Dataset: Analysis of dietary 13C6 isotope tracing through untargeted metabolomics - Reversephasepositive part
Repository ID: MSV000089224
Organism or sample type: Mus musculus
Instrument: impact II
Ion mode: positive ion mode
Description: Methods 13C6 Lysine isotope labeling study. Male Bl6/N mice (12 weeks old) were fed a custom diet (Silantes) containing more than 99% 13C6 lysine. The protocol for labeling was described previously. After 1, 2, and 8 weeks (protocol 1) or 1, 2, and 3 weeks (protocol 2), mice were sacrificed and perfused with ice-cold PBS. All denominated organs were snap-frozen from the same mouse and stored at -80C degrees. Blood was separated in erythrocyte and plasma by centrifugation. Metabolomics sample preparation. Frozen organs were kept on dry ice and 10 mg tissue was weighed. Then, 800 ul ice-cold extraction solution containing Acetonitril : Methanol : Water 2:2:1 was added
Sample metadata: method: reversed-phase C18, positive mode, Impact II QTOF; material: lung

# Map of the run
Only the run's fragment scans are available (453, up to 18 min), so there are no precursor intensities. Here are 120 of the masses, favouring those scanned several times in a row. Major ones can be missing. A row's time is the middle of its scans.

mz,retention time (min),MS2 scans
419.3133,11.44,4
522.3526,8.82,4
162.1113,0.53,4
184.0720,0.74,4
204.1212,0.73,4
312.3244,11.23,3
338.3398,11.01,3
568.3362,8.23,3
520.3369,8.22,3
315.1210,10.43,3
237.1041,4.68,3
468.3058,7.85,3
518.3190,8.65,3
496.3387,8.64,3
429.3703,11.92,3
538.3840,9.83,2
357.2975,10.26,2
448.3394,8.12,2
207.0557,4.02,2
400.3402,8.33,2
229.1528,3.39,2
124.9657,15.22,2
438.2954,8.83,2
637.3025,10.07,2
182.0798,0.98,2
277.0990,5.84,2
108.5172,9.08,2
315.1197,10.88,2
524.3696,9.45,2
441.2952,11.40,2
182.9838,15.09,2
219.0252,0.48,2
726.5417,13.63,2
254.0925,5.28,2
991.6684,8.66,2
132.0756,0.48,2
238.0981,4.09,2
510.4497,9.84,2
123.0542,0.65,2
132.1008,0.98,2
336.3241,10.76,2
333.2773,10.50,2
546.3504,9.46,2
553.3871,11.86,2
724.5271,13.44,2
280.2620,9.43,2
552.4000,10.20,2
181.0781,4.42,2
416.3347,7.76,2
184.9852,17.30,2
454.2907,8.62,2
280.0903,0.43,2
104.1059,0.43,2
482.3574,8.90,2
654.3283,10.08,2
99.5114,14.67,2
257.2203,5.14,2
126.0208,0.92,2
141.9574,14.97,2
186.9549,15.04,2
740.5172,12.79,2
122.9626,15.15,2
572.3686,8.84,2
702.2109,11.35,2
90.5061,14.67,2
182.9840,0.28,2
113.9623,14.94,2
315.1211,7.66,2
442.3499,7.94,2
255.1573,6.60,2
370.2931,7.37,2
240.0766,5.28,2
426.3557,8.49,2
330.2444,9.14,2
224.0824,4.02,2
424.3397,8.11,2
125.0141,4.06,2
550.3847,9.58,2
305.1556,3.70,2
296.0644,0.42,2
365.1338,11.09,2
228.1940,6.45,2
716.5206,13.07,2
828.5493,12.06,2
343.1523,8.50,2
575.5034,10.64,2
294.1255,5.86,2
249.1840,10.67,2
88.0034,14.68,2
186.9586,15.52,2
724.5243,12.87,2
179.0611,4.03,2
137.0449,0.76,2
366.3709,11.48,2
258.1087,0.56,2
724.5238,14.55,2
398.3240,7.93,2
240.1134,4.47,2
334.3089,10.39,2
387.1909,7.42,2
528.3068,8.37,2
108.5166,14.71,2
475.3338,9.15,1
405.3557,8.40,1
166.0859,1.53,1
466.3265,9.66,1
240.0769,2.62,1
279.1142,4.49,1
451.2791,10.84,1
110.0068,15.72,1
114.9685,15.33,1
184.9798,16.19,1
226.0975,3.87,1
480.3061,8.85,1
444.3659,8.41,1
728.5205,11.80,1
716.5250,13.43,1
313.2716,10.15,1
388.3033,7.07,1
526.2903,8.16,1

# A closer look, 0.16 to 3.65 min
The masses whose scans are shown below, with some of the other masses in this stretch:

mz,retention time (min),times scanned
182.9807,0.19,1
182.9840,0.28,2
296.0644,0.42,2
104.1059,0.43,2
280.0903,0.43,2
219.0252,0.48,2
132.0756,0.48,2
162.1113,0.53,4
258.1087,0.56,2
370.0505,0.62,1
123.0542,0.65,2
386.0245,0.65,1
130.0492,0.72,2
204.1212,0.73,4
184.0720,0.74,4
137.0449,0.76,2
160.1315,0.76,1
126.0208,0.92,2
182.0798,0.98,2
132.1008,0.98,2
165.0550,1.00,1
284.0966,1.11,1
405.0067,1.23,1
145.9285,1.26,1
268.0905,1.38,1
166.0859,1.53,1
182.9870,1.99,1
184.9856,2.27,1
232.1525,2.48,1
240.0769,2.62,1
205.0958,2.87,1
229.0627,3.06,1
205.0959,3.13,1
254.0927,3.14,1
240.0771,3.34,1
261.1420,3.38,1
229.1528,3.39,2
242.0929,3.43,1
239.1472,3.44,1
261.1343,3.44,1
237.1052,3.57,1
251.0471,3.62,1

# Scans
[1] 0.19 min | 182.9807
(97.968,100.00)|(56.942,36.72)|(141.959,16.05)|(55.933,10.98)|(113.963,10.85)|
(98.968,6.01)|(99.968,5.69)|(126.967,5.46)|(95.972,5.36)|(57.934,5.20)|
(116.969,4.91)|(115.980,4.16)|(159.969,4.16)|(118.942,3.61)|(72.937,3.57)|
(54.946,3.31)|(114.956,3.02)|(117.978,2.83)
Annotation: Reads as inorganic or metal-containing ion. Confidence 0.80.

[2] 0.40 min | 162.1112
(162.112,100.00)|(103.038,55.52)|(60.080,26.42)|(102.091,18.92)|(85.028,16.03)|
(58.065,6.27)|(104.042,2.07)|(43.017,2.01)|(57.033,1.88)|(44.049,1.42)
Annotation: Ion formula C7H16NO3+; adduct and structure open. Confidence 1.00. Likely class: Organonitrogen compounds.

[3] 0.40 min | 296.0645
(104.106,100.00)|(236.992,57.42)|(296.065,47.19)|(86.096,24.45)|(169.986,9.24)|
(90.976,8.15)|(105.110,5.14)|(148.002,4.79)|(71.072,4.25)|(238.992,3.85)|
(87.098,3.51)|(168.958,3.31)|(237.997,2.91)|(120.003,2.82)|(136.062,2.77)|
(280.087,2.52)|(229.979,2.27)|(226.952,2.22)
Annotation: Peaks explained: 236.992 C5H11KO6P+, 104.106 C5H14NO+. [M+K]+ of C8H20NO6P: Glycero-3-phosphocholine, C[N+](C)(C)CCOP(=O)([O-])OCC(O)CO. Confidence 0.92. Likely class: Glycerophospholipids.
Ranked candidates for C8H20NO6P [M+K]+: Glycero-3-phosphocholine, C[N+](C)(C)CCOP(=O)([O-])OCC(O)CO: 92%; not listed: 8%

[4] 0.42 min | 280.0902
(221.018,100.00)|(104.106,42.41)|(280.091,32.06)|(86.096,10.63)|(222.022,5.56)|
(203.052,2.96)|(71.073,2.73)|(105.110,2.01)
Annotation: Comes out with scan 3, and together they fit one molecule, C8H20NO6P, as [M+K]+ there and [M+Na]+ here. [M+Na]+ of C8H20NO6P: Glycero-3-phosphocholine, C[N+](C)(C)CCOP(=O)([O-])OCC(O)CO. Confidence 0.98. Likely class: Glycerophospholipids.
Ranked candidates for C8H20NO6P [M+Na]+: Glycero-3-phosphocholine, C[N+](C)(C)CCOP(=O)([O-])OCC(O)CO: 98%; not listed: 2%

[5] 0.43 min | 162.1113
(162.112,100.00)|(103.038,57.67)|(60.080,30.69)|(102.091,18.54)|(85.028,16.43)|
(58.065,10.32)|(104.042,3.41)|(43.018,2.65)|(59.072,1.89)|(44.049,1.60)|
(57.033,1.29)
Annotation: Ion formula C7H16NO3+; adduct and structure open. Confidence 1.00. Likely class: Organonitrogen compounds.

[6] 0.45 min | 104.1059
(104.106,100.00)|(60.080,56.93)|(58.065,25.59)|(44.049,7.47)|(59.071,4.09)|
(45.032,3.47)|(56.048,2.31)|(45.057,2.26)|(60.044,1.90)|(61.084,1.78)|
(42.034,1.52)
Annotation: Level 2: Choline | C5H14NO | [M]+ | C[N+](C)(C)CCO. Compound class: Organonitrogen compounds.

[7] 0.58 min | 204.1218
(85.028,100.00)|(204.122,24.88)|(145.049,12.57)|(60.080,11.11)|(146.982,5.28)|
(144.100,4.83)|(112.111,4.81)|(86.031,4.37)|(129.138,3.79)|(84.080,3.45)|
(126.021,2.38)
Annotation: Peaks explained: 145.049 C6H9O4+, 85.028 C4H5O2+. C9H18NO4, seen as [M]+. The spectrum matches Acetylcarnitine, CC(=O)OC(CC(=O)O)C[N+](C)(C)C (MSI level 2). Shorthand CAR 2:0. Class: Lipids and lipid-like molecules > Fatty Acyls.

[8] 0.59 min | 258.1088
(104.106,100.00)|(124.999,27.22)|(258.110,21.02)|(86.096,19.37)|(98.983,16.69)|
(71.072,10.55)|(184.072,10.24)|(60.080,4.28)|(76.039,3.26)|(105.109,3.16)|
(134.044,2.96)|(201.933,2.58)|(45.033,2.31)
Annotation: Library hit: Glycero-3-phosphocholine; C8H21NO6P; [M]+; C[N+](C)(C)CCOP(=O)(O)OCC(O)CO. Regioisomers cannot be ruled out by MS2. Belongs to Lipids and lipid-like molecules > Glycerophospholipids.

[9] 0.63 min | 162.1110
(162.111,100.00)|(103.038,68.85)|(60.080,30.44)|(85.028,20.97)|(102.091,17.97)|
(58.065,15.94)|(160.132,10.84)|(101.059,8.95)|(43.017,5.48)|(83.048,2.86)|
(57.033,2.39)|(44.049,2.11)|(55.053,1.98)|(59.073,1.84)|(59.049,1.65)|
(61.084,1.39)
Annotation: Ion formula C7H16NO3+; adduct and structure open. Confidence 1.00. Likely class: Organonitrogen compounds.

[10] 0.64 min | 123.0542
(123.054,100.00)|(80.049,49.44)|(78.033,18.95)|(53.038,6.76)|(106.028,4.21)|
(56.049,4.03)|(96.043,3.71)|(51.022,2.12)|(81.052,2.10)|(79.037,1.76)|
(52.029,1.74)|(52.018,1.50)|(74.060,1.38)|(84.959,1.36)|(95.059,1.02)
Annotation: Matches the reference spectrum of Nicotinamide. Formula C6H6N2O, ion [M+H]+, structure C(N)(=O)c1cccnc1. (Organoheterocyclic compounds > Pyridines and derivatives)

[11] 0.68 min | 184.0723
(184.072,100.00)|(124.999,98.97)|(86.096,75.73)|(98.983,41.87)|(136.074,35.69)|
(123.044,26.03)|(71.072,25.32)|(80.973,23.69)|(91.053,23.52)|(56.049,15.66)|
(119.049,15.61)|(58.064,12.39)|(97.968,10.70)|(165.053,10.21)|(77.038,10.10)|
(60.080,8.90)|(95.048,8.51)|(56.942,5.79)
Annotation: [M]+ of C5H15NO4P: Phosphocholine, C[N+](C)(C)CCOP(=O)([O-])O. Confidence 0.94. Likely class: Organonitrogen compounds.
Ranked candidates for C5H14NO4P [M]+: Phosphocholine, C[N+](C)(C)CCOP(=O)([O-])O: 94%; not listed: 6%

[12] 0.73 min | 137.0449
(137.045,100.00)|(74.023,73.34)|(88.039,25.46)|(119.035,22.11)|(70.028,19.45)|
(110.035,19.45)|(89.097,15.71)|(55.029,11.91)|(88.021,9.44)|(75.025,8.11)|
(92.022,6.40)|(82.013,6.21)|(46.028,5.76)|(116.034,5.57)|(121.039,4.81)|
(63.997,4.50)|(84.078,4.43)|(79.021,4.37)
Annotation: Ion C5H5N4O+, likely [M+H]+ of C5H4N4O; structure open.

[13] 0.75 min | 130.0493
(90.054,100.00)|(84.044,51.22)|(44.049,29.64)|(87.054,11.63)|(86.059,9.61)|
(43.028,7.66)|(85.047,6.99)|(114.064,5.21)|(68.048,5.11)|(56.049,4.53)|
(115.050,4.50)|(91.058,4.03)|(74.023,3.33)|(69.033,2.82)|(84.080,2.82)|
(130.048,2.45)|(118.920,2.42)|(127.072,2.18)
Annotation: Tentative composition C5H8NO3+. Confidence 0.73.

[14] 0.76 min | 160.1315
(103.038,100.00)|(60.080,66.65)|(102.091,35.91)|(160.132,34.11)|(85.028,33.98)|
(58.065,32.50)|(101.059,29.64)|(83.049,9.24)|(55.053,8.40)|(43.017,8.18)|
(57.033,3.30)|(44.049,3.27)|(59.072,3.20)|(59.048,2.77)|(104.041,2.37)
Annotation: Ion formula C8H18NO2+; adduct and structure open. Confidence 1.00.
Ranked candidates for C8H18NO2 [M]+: (2-hydroxy-4-oxopentyl)-trimethylazanium, CC(=O)CC(O)C[N+](C)(C)C: 50%; not listed: 50%

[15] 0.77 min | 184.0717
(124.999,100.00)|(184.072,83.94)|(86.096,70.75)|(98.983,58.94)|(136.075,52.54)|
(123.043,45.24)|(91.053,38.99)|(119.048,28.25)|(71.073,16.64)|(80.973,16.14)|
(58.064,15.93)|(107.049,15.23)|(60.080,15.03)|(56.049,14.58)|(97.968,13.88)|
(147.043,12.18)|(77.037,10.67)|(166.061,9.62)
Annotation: [M]+ of C5H15NO4P: Phosphocholine, C[N+](C)(C)CCOP(=O)([O-])O. Confidence 0.93. Likely class: Organonitrogen compounds.
Ranked candidates for C5H14NO4P [M]+: Phosphocholine, C[N+](C)(C)CCOP(=O)([O-])O: 93%; not listed: 7%

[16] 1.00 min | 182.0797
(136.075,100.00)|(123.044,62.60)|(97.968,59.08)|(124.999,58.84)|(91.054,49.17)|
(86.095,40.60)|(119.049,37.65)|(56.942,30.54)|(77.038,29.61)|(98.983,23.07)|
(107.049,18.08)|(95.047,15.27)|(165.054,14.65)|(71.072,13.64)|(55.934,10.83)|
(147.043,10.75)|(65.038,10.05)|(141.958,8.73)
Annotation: [M+H]+ of C9H11NO3; best candidate, uncertain: Tyrosine, NC(Cc1ccc(O)cc1)C(=O)O. Confidence 0.56. Likely class: Carboxylic acids and derivatives.
Ranked candidates for C9H11NO3 [M+H]+: Tyrosine, NC(Cc1ccc(O)cc1)C(=O)O: 56%; not listed: 44%

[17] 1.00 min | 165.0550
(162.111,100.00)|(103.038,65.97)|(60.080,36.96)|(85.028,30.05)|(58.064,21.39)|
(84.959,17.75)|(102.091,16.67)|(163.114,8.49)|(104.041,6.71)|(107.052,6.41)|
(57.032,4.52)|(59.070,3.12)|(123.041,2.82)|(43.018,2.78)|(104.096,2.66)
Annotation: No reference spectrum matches. No formula scored well. Low-mass fragments fit 102.091 C5H12NO+, 85.028 C4H5O2+, 60.080 C3H10N+, 58.064 C3H8N+. Commonly read as 85.028 (the acylcarnitine marker), though other structures fit.

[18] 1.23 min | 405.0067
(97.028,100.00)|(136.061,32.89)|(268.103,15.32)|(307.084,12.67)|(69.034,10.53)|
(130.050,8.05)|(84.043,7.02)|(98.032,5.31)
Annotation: [M+H]+ of C9H14N2O12P2; a weak lead is Uridine 5'-diphosphate, O=c1ccn(C2OC(COP(=O)(O)OP(=O)(O)O)C(O)C2O)c(=O)[nH]1 or something close to it. Confidence 0.68. Likely class: Pyrimidine nucleotides.
Ranked candidates for C9H14N2O12P2 [M+H]+: Uridine 5'-diphosphate, O=c1ccn(C2OC(COP(=O)(O)OP(=O)(O)O)C(O)C2O)c(=O)[nH]1: 47%; not listed: 53%

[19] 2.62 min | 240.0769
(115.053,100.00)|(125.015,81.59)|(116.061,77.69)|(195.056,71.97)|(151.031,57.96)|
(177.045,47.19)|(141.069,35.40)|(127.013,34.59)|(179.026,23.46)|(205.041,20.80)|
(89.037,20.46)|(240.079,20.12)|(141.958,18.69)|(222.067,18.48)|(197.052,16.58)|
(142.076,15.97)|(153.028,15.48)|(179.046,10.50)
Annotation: Likely Hydroxynorketamine, NC1(c2ccccc2Cl)CCCC(O)C1=O (C12H14ClNO2, [M+H]+). Confidence 0.72. Likely class: Benzene and substituted derivatives.
Ranked candidates for C12H14ClNO2 [M+H]+: Hydroxynorketamine, NC1(c2ccccc2Cl)CCCC(O)C1=O: 72%; not listed: 28%

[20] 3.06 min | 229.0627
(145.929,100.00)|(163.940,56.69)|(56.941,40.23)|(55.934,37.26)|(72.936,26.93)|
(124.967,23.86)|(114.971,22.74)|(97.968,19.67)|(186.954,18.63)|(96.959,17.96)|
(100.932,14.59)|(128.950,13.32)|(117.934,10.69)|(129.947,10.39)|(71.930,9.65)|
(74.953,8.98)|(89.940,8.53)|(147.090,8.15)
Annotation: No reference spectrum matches. No formula scored well.

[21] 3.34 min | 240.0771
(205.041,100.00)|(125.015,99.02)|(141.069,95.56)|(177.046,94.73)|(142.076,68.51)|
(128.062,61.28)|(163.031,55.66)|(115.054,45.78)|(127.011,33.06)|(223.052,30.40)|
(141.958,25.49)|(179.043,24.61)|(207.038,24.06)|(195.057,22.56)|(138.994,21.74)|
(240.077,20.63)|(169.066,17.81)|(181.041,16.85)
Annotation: Fragment formulas: 205.041 C12H10ClO+, 177.046 C11H10Cl+, 141.069 C11H9+, 125.015 C7H6Cl+. [M+H]+ of C12H14ClNO2; best candidate, uncertain: Hydroxynorketamine, NC1(c2ccccc2Cl)CCCC(O)C1=O. Confidence 0.53. Likely class: Benzene and substituted derivatives.
Ranked candidates for C12H14ClNO2 [M+H]+: Hydroxynorketamine, NC1(c2ccccc2Cl)CCCC(O)C1=O: 53%; not listed: 47%

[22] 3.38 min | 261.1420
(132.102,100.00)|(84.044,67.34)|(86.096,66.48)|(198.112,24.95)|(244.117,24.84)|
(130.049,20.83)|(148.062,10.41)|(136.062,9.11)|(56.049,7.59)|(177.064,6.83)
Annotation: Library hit: gamma-Glutamylleucine; C11H20N2O5; [M+H]+; CC(C)CC(NC(=O)CCC(N)C(=O)O)C(=O)O. Stereochemistry is not determined. Class: Organic acids and derivatives > Carboxylic acids and derivatives.

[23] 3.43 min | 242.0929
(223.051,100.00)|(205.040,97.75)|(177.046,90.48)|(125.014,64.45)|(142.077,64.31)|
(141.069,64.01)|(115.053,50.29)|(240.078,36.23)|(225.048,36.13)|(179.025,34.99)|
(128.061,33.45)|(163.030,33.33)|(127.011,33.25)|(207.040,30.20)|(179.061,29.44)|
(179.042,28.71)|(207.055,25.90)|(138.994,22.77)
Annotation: Probably not a sample metabolite as such: calcium adduct ion, CaC9H18N2O3+. Confidence 0.51.

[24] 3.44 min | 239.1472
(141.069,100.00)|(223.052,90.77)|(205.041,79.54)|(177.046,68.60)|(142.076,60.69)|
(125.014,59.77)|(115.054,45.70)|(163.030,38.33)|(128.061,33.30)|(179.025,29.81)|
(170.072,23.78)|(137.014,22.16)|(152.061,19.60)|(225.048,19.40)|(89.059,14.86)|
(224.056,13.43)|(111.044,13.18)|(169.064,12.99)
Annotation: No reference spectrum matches. No formula scored well. Low-mass fragments fit 89.059 C4H9O2+.

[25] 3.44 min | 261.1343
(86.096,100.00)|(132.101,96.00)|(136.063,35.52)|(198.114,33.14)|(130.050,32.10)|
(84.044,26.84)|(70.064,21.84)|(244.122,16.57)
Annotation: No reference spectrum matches. No formula scored well. Low-mass fragments fit 132.101 C6H14NO2+, 86.096 C5H12N+, 84.044 C4H6NO+, 70.064 C4H8N+. Commonly read as 86.096 (leucine or isoleucine immonium), 84.044 (glutamate or glutamine fragment), 70.064 (proline immonium), though other structures fit.

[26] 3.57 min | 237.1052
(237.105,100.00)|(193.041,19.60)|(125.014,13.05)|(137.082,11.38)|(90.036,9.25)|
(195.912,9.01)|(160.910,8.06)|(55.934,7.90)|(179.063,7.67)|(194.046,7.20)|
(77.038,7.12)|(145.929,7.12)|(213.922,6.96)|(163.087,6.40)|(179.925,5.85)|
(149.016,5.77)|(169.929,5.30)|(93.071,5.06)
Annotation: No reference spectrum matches. No formula scored well. Low-mass fragments fit 77.038 C6H5+.

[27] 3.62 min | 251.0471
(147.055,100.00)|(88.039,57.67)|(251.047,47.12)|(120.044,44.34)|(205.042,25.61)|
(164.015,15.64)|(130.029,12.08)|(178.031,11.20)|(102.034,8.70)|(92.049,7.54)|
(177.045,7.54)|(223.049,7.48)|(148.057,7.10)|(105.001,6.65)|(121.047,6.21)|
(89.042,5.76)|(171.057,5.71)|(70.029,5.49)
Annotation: Ion C11H11N2O3S+, likely [M+H]+ of C11H10N2O3S; structure open. Confidence 0.96.
Ranked candidates for C11H10N2O3S [M+H]+: O=C(O)C1CSC2(N1)C(=O)Nc1ccccc12: 26%; O=C(O)C1CSC2Nc3ccccc3C(=O)N21 (in silico): 9%; not listed: 65%

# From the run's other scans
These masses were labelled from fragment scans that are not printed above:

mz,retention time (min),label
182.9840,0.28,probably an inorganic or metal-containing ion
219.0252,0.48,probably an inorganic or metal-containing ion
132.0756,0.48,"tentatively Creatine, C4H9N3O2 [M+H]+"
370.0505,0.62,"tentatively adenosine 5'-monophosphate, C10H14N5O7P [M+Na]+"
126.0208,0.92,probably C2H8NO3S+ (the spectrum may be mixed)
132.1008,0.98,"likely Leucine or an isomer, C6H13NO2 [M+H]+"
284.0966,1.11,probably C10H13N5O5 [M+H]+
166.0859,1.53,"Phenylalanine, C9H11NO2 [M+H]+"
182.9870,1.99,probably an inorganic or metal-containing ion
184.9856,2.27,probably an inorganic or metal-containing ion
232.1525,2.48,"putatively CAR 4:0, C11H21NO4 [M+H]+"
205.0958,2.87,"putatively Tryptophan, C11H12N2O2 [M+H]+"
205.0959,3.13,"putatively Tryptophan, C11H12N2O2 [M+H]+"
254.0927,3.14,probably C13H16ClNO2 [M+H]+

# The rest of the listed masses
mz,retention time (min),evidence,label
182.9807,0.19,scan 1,probably an inorganic or metal-containing ion
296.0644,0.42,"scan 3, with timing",probably [M+K]+ of the molecule that gives 280.0903 (Glycero-3-phosphocholine)
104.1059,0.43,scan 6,"putatively Choline, C5H14NO [M]+"
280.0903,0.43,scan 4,"Glycero-3-phosphocholine, C8H20NO6P [M+Na]+"
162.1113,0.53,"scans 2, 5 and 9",C7H16NO3+
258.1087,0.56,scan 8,"putatively Glycero-3-phosphocholine, C8H21NO6P [M]+"
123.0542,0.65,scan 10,"putatively Nicotinamide, C6H6N2O [M+H]+"
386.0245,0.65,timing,probably [M+K]+ of the molecule that gives 370.0505 (tentatively adenosine 5'-monophosphate)
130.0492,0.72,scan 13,tentatively C5H8NO3+
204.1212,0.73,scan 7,"putatively Acetylcarnitine, C9H18NO4 [M]+"
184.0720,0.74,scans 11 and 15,"Phosphocholine, C5H15NO4P [M]+"
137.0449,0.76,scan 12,probably C5H4N4O [M+H]+
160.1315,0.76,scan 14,C8H18NO2+
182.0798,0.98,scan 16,"tentatively Tyrosine, C9H11NO3 [M+H]+"
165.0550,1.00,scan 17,unlabelled
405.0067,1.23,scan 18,"tentatively Uridine 5'-diphosphate or an isomer, C9H14N2O12P2 [M+H]+"
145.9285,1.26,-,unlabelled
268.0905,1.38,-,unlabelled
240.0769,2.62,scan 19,"likely Hydroxynorketamine, C12H14ClNO2 [M+H]+"
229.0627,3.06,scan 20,unlabelled
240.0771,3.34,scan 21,"tentatively Hydroxynorketamine, C12H14ClNO2 [M+H]+"
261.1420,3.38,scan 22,"putatively gamma-Glutamylleucine or an isomer, C11H20N2O5 [M+H]+"
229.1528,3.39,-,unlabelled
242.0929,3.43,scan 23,probably a calcium adduct ion
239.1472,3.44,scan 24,unlabelled
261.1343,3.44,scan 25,unlabelled
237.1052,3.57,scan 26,unlabelled
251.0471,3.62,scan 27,probably C11H10N2O3S [M+H]+

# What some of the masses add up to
- At 0.43 min, 2 masses probably come from one molecule, Glycero-3-phosphocholine (C8H20NO6P): 280.0903 [M+Na]+ and 296.0644 [M+K]+.
- At 0.62 min, 2 masses probably come from one molecule, tentatively adenosine 5'-monophosphate (C10H14N5O7P): 370.0505 [M+Na]+ and 386.0245 [M+K]+.